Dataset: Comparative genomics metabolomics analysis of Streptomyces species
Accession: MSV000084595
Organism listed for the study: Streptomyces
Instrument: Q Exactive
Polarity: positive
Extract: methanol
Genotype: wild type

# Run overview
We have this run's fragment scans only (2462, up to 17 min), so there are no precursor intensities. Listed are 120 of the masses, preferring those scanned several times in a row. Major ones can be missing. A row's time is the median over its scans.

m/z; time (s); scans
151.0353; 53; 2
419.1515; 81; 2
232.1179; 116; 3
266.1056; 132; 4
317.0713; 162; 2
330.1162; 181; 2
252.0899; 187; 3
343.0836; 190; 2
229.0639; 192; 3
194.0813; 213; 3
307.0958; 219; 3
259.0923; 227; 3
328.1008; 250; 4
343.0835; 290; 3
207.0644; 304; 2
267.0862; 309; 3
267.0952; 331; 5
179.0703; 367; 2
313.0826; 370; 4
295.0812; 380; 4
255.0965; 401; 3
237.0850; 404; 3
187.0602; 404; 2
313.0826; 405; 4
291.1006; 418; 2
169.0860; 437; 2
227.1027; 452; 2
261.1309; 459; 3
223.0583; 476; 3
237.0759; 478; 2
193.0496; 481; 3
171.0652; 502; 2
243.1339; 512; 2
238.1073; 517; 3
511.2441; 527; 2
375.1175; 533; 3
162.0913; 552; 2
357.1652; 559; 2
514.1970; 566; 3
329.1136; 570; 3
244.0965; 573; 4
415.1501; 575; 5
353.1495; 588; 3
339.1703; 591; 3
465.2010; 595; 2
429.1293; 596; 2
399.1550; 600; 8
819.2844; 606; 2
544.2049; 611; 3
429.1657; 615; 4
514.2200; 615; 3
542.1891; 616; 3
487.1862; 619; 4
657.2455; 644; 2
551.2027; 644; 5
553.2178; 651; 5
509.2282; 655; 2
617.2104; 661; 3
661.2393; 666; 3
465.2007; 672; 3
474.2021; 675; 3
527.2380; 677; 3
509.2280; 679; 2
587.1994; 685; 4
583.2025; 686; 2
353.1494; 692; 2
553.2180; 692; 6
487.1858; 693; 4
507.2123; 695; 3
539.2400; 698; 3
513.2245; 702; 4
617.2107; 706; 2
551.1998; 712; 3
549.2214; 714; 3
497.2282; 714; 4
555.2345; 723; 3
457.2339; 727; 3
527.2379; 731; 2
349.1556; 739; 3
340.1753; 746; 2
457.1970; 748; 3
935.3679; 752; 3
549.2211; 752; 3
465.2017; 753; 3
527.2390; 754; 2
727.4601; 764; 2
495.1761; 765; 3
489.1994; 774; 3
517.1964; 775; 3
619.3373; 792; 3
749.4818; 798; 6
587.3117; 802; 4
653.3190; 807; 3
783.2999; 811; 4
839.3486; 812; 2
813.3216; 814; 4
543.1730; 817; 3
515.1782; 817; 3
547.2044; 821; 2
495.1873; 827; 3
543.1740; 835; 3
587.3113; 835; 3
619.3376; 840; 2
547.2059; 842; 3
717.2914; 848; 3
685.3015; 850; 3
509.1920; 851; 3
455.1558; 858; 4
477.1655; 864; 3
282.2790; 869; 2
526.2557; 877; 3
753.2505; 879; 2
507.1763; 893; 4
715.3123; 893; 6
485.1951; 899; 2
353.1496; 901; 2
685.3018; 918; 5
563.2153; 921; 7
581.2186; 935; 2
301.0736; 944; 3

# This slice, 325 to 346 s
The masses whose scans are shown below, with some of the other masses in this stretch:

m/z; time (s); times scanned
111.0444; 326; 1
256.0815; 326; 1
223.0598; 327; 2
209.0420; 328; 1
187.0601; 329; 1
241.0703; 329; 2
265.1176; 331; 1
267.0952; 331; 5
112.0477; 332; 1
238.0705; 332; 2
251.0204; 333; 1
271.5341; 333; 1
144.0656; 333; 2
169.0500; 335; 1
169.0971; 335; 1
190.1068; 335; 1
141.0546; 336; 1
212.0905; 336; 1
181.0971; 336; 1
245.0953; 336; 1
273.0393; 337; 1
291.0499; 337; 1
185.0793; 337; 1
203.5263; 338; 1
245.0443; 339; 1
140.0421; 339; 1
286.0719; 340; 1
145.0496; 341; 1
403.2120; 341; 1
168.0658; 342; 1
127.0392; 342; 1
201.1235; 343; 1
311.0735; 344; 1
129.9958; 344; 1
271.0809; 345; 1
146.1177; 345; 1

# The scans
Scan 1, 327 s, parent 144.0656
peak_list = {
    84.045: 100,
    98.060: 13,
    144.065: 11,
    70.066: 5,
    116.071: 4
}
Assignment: Composition C6H10NO3+; not identified further.
Peak assignments: m/z 144.065 C6H10NO3+ (precursor) | m/z 116.071 C5H10NO2+ (CO lost) | m/z 98.060 C5H8NO+ (CH2O2 lost) | m/z 84.045 C4H6NO+ (C2H4O2 lost) | m/z 70.066 C4H8N+ (C2H2O3 lost)

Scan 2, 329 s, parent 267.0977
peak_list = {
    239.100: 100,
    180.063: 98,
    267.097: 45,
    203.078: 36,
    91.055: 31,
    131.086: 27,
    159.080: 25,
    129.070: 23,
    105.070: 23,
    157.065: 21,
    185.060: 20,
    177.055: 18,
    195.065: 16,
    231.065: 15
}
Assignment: Best ion formula, uncertain: C12H15N2O5+. The call may need more than this one scan.
Candidates for C12H14N2O5 [M+H]+, with the chance of each: CNc1ccccc1C(=O)NC(CC(=O)O)C(=O)O (in silico), p=0.12 | something else, p=0.88
Peak assignments: m/z 267.097 C12H15N2O5+ (precursor) | m/z 195.065 C10H11O4+ (C2H4N2O lost) | m/z 177.055 C10H9O3+ (C2H6N2O2 lost) | m/z 159.080 C11H11O+ | m/z 157.065 C11H9O+ | m/z 131.086 C10H11+ | m/z 129.070 C10H9+ | m/z 105.070 C8H9+ | m/z 91.055 C7H7+

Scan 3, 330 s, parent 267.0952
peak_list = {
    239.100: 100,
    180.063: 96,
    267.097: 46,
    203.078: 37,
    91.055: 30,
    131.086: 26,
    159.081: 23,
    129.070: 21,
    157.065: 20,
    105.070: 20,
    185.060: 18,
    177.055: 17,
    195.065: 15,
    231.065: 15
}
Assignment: Best ion formula, uncertain: C12H15N2O5+.
Peak assignments: m/z 267.097 C12H15N2O5+ (precursor) | m/z 195.065 C10H11O4+ (C2H4N2O lost) | m/z 177.055 C10H9O3+ (C2H6N2O2 lost) | m/z 159.081 C11H11O+ | m/z 157.065 C11H9O+ | m/z 131.086 C10H11+ | m/z 129.070 C10H9+ | m/z 105.070 C8H9+ | m/z 91.055 C7H7+

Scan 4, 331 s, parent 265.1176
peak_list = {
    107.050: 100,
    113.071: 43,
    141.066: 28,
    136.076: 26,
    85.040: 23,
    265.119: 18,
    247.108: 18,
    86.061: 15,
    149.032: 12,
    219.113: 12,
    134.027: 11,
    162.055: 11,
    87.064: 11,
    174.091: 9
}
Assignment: [M+H]+ of C13H16N2O4; a weak lead is CC(O)C1NC(=O)C(Cc2ccc(O)cc2)NC1=O or something close to it. Class: Carboxylic acids and derivatives.
Peak assignments: m/z 265.119 C13H17N2O4+ (precursor) | m/z 247.108 C13H15N2O3+ (H2O lost) | m/z 219.113 C12H15N2O2+ (CH2O2 lost) | m/z 174.091 C11H12NO+ (C2H5NO3 lost) | m/z 162.055 C9H8NO2+ | m/z 141.066 C6H9N2O2+ | m/z 136.076 C8H10NO+ | m/z 113.071 C5H9N2O+ | m/z 107.050 C7H7O+ | m/z 86.061 C4H8NO+ | m/z 85.040 C3H5N2O+

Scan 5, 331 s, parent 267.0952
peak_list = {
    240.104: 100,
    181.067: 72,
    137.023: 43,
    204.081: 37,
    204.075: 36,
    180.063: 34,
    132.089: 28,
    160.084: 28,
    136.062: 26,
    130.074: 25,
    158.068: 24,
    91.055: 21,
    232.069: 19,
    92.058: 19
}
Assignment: C10H16N2NaO5+; most likely C10H16N2O5 as [M+Na]+. No structure assigned. Another ion of the same compound would help confirm this.
Peak assignments: m/z 180.063 C7H11NNaO3+ (C3H5NO2 lost) | m/z 137.023 C7H5O3+ | m/z 91.055 C7H7+

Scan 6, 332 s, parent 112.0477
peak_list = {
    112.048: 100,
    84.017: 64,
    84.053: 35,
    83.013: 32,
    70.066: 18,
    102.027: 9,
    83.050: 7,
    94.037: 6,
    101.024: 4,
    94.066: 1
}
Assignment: Precursor loses CO to 84.053, C2H4 to 84.017. No formula scored well. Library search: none.

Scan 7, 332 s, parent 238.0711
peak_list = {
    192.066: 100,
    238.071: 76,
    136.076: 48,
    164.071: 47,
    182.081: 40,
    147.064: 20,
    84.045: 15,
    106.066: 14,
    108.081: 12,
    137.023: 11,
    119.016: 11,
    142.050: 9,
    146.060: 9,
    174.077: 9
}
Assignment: Composition C11H12NO5+; not identified further.
Peak assignments: m/z 238.071 C11H12NO5+ (precursor) | m/z 192.066 C10H10NO3+ (CH2O2 lost) | m/z 182.081 C9H12NO3+ (C2O2 lost) | m/z 164.071 C9H10NO2+ (C2H2O3 lost) | m/z 146.060 C9H8NO+ (C2H4O4 lost) | m/z 142.050 C6H8NO3+ (C5H4O2 lost) | m/z 137.023 C7H5O3+ | m/z 136.076 C8H10NO+ | m/z 108.081 C7H10N+ | m/z 106.066 C7H8N+ | m/z 84.045 C4H6NO+

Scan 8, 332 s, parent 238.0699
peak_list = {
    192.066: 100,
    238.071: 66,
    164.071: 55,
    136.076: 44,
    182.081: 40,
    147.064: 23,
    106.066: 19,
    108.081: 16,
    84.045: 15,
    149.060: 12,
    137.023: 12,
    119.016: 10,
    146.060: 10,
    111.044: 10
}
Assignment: Precursor loses CH2O2 to 192.066, C2H2O3 to 164.071. By mass alone: 146.060 C9H8NO+, 136.076 C8H10NO+, 111.044 C6H7O2+, 108.081 C7H10N+, 106.066 C7H8N+. Often a marker: 136.076 (tyrosine immonium); isomers are possible. No formula scored well. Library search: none.

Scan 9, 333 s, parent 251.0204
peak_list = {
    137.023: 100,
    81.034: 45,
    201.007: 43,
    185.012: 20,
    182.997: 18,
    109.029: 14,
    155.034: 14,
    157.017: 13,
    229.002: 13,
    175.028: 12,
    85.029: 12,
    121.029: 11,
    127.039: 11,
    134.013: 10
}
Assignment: By mass alone: 127.039 C6H7O3+, 109.029 C6H5O2+, 85.029 C4H5O2+. No formula scored well. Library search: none.

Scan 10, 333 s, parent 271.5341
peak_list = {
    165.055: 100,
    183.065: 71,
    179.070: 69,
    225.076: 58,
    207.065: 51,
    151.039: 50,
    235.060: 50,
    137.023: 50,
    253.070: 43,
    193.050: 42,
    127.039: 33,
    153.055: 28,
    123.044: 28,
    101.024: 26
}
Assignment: No formula scored well. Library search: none.

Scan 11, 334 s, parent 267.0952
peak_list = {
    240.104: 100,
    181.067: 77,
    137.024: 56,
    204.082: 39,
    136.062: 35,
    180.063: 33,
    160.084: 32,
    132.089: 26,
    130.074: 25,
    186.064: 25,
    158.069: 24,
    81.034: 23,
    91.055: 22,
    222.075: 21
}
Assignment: C10H16N2NaO5+; most likely C10H16N2O5 as [M+Na]+. No structure assigned. Class: Carboxylic acids and derivatives. Another ion of the same compound would help confirm this.
Peak assignments: m/z 186.064 C7H10N2O4+• | m/z 180.063 C7H11NNaO3+ (C3H5NO2 lost) | m/z 137.024 C7H5O3+ | m/z 91.055 C7H7+ | m/z 81.034 C5H5O+

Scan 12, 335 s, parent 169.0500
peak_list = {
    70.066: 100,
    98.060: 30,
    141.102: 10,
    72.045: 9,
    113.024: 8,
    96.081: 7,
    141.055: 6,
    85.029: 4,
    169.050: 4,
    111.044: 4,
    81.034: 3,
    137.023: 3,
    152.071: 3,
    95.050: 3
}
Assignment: By mass alone: 141.055 C7H9O3+, 113.024 C5H5O3+. No formula scored well. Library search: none.

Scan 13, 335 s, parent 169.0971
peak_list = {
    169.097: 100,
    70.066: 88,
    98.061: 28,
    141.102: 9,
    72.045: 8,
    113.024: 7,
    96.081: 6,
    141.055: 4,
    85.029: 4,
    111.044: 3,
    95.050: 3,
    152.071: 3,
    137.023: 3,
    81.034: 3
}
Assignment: Tentatively Cyclo(-Ala-Pro), CC1N=C(O)C2CCCN2C1=O (C8H12N2O2, [M+H]+).
Candidates for C8H12N2O2 [M+H]+, with the chance of each: Cyclo(-Ala-Pro), CC1N=C(O)C2CCCN2C1=O, p=0.70 | something else, p=0.30
Peak assignments: m/z 169.097 C8H13N2O2+ (precursor) | m/z 141.102 C7H13N2O+ (CO lost) | m/z 98.061 C5H8NO+ (C3H5NO lost) | m/z 96.081 C6H10N+ (C2H3NO2 lost) | m/z 85.029 C4H5O2+ (C4H8N2 lost) | m/z 72.045 C3H6NO+ (C5H7NO lost) | m/z 70.066 C4H8N+ (C4H5NO2 lost)

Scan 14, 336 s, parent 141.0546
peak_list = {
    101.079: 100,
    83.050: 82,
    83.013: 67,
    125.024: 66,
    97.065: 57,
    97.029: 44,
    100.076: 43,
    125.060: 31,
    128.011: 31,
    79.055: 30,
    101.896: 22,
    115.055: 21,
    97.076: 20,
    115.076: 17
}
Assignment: Composition C7H9O3+; not identified further.
Peak assignments: m/z 125.024 C6H5O3+ (CH4 lost) | m/z 97.065 C6H9O+ (CO2 lost) | m/z 97.029 C5H5O2+ (C2H4O lost) | m/z 83.050 C5H7O+ (C2H2O2 lost) | m/z 83.013 C4H3O2+ (C3H6O lost) | m/z 79.055 C6H7+ (CH2O3 lost)

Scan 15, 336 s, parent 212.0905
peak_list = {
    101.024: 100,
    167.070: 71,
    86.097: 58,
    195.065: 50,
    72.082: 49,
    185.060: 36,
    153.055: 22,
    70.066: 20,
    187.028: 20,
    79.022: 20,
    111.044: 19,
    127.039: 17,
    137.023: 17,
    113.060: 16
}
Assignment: Precursor loses NH3 to 195.065, CH3NO to 167.070. By mass alone: 153.055 C8H9O3+, 127.039 C6H7O3+, 113.060 C6H9O2+, 111.044 C6H7O2+, 101.024 C4H5O3+, 86.097 C5H12N+. Often a marker: 86.097 (leucine or isoleucine immonium); isomers are possible. No formula scored well. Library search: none.

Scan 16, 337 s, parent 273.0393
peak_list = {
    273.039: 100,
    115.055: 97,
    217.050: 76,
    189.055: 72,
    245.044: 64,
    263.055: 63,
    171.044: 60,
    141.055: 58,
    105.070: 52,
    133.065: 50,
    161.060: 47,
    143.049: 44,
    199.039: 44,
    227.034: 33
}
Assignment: Composition C14H9O6+; not identified further.

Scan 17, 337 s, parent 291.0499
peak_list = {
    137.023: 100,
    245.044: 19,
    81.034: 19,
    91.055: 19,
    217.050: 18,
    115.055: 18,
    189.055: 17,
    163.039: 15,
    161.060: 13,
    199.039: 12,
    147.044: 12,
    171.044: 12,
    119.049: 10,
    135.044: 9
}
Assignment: C14H11O7+; most likely C14H10O7 as [M+H]+. No structure assigned.
Peak assignments: m/z 245.044 C13H9O5+ (CH2O2 lost) | m/z 217.050 C12H9O4+ (C2H2O3 lost) | m/z 199.039 C12H7O3+ (C2H4O4 lost) | m/z 189.055 C11H9O3+ | m/z 171.044 C11H7O2+ | m/z 163.039 C9H7O3+ | m/z 161.060 C10H9O2+ | m/z 147.044 C9H7O2+ | m/z 137.023 C7H5O3+ | m/z 135.044 C8H7O2+ | m/z 119.049 C8H7O+ | m/z 115.055 C9H7+ | m/z 91.055 C7H7+ | m/z 81.034 C5H5O+

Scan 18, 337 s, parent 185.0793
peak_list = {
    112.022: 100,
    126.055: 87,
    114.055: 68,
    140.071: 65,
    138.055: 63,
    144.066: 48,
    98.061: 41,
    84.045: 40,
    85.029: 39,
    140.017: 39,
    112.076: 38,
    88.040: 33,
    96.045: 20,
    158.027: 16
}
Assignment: By mass alone: 144.066 C6H10NO3+, 140.071 C7H10NO2+, 138.055 C7H8NO2+, 126.055 C6H8NO2+, 114.055 C5H8NO2+, 112.076 C6H10NO+. No formula scored well. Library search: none.

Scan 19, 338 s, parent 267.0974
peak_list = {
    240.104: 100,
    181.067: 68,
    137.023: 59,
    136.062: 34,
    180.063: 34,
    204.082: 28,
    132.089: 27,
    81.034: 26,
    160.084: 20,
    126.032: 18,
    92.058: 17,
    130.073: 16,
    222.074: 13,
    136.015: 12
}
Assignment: Best ion formula, uncertain: C12H15N2O5+. This scan alone may not settle the call.

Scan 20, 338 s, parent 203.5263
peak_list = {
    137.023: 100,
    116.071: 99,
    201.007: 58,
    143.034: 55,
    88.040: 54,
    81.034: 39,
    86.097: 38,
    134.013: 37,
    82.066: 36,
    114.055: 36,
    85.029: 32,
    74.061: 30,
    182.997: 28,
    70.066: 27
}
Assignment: No formula scored well. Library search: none.

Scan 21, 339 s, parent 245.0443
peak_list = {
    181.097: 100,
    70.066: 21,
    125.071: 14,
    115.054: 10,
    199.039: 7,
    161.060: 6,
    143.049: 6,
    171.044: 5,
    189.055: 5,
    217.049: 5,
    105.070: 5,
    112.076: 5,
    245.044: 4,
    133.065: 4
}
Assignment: By mass alone: 143.049 C10H7O+, 125.071 C6H9N2O+, 115.054 C9H7+. No formula scored well. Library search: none.

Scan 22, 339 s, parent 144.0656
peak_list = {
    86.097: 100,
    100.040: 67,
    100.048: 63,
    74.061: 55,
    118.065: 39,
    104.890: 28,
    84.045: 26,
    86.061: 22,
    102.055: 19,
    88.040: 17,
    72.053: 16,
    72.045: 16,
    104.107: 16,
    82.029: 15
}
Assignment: Composition C6H10NO3+; not identified further. This scan alone may not settle the call. Some main peaks are unassigned, so the spectrum may be mixed.

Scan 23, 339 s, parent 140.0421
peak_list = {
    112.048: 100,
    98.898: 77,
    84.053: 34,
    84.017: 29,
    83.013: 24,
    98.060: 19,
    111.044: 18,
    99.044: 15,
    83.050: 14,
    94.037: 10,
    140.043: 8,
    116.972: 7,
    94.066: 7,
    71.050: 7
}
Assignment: Best ion formula, uncertain: C7H7O3+. What was isolated is the M+1 isotope of that ion.

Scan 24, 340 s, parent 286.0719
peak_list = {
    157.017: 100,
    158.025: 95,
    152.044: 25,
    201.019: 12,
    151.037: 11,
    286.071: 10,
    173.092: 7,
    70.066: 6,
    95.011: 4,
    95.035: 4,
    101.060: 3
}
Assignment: C10H17NNaO5S+; most likely C10H17NO5S as [M+Na]+. No structure assigned.
Peak assignments: m/z 286.071 C10H17NNaO5S+ (precursor) | m/z 201.019 C6H10NaO4S+ (C4H7NO lost) | m/z 158.025 C4H9NNaO2S+ | m/z 157.017 C3H9O5S+ | m/z 151.037 C6H8NaO3+ | m/z 95.011 C3H4NaO2+ | m/z 70.066 C4H8N+

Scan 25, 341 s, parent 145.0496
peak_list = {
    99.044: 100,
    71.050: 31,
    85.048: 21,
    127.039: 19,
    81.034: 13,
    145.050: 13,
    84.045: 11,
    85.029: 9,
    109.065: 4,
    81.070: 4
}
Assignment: Composition C6H9O4+; not identified further.
Peak assignments: m/z 145.050 C6H9O4+ (precursor) | m/z 127.039 C6H7O3+ (H2O lost) | m/z 99.044 C5H7O2+ (CH2O2 lost) | m/z 85.029 C4H5O2+ (C2H4O2 lost) | m/z 81.034 C5H5O+ (CH2O2 + H2O lost) | m/z 71.050 C4H7O+ (C2H2O3 lost)

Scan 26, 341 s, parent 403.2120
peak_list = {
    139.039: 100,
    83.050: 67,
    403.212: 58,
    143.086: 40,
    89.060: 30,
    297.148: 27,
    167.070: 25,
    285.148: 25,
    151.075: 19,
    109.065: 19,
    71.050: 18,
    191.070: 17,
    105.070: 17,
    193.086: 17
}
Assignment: Citreoviridin, C23H30O6, [M+H]+, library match (level 2). SMILES COc1cc(=O)oc(C=CC=CC=CC(C)=CC2(C)OC(C)C(C)(O)C2O)c1C Alternative with the same formula: Citreoviridin 1b (COc1cc(C=CC=CC=CC(C)=CC2(C)OC(C)C(C)(O)C2O)oc(=O)c1C).
Peak assignments: m/z 403.212 C23H31O6+ (precursor) | m/z 297.148 C19H21O3+ | m/z 285.148 C18H21O3+ | m/z 193.086 C11H13O3+ | m/z 191.070 C11H11O3+ | m/z 167.070 C9H11O3+ | m/z 151.075 C9H11O2+ | m/z 143.086 C11H11+ | m/z 139.039 C7H7O3+ | m/z 109.065 C7H9O+ | m/z 105.070 C8H9+ | m/z 83.050 C5H7O+ | m/z 71.050 C4H7O+

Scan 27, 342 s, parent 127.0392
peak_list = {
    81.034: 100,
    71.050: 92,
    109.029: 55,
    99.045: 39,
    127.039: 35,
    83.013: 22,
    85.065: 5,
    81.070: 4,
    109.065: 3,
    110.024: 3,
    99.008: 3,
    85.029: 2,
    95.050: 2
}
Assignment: Composition C6H7O3+; not identified further.
Peak assignments: m/z 127.039 C6H7O3+ (precursor) | m/z 109.029 C6H5O2+ (H2O lost) | m/z 99.045 C5H7O2+ (CO lost) | m/z 83.013 C4H3O2+ (C2H4O lost) | m/z 81.034 C5H5O+ (CH2O2 lost) | m/z 71.050 C4H7O+ (C2O2 lost)

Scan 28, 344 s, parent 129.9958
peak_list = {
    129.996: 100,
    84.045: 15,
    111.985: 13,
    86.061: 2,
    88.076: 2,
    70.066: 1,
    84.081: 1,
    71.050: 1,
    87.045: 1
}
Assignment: Precursor loses H2O to 111.985. No formula scored well. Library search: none.

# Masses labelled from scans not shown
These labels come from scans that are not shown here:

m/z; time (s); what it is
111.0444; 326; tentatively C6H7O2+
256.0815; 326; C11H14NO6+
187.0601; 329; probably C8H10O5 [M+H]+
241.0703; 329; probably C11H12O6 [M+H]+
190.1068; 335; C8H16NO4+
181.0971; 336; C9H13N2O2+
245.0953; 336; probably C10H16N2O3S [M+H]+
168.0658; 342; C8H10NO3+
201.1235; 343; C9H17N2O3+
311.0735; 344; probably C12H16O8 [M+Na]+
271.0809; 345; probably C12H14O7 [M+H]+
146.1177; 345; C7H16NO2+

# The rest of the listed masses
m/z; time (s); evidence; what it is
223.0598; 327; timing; probably [M+H-H2O]+ of the molecule that gives 241.0703 (C11H12O6)
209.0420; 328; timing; probably [M+Na]+ of the molecule that gives 187.0601 (C8H10O5)
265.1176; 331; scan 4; tentatively CC(O)C1NC(=O)C(Cc2ccc(O)cc2)NC1=O or an isomer, C13H16N2O4 [M+H]+
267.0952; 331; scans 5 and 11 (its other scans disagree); probably C10H16N2O5 [M+Na]+
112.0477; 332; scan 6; unknown
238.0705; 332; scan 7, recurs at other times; C11H12NO5+ (perhaps background, or a peak's tail)
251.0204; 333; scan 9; unknown
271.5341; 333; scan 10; unknown
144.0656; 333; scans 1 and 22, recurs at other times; C6H10NO3+ (perhaps background, or a peak's tail)
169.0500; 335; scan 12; unknown
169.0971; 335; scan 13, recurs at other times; tentatively Cyclo(-Ala-Pro), C8H12N2O2 [M+H]+ (perhaps background, or a peak's tail)
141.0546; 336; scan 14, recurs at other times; C7H9O3+ (perhaps background, or a peak's tail)
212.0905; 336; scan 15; unknown
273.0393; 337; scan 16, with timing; probably [M+H-H2O]+ of the molecule that gives 291.0499 (C14H10O7)
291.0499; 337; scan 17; probably C14H10O7 [M+H]+
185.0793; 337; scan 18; unknown
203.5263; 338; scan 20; unknown
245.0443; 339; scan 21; unknown
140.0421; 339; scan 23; perhaps an isotope peak of C7H7O3+
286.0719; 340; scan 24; probably C10H17NO5S [M+Na]+
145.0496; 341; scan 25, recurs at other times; C6H9O4+ (perhaps background, or a peak's tail)
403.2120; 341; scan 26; putatively Citreoviridin or an isomer, C23H30O6 [M+H]+
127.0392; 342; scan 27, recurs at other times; C6H7O3+ (perhaps background, or a peak's tail)
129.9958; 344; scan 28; unknown

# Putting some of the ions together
- At 329 s, 2 masses probably come from one molecule, C8H10O5: 187.0601 [M+H]+ and 209.0420 [M+Na]+.
- At 329 s, 2 masses probably come from one molecule, C11H12O6: 241.0703 [M+H]+ and 223.0598 [M+H-H2O]+.
- At 337 s, 2 masses probably come from one molecule, C14H10O7: 291.0499 [M+H]+ and 273.0393 [M+H-H2O]+.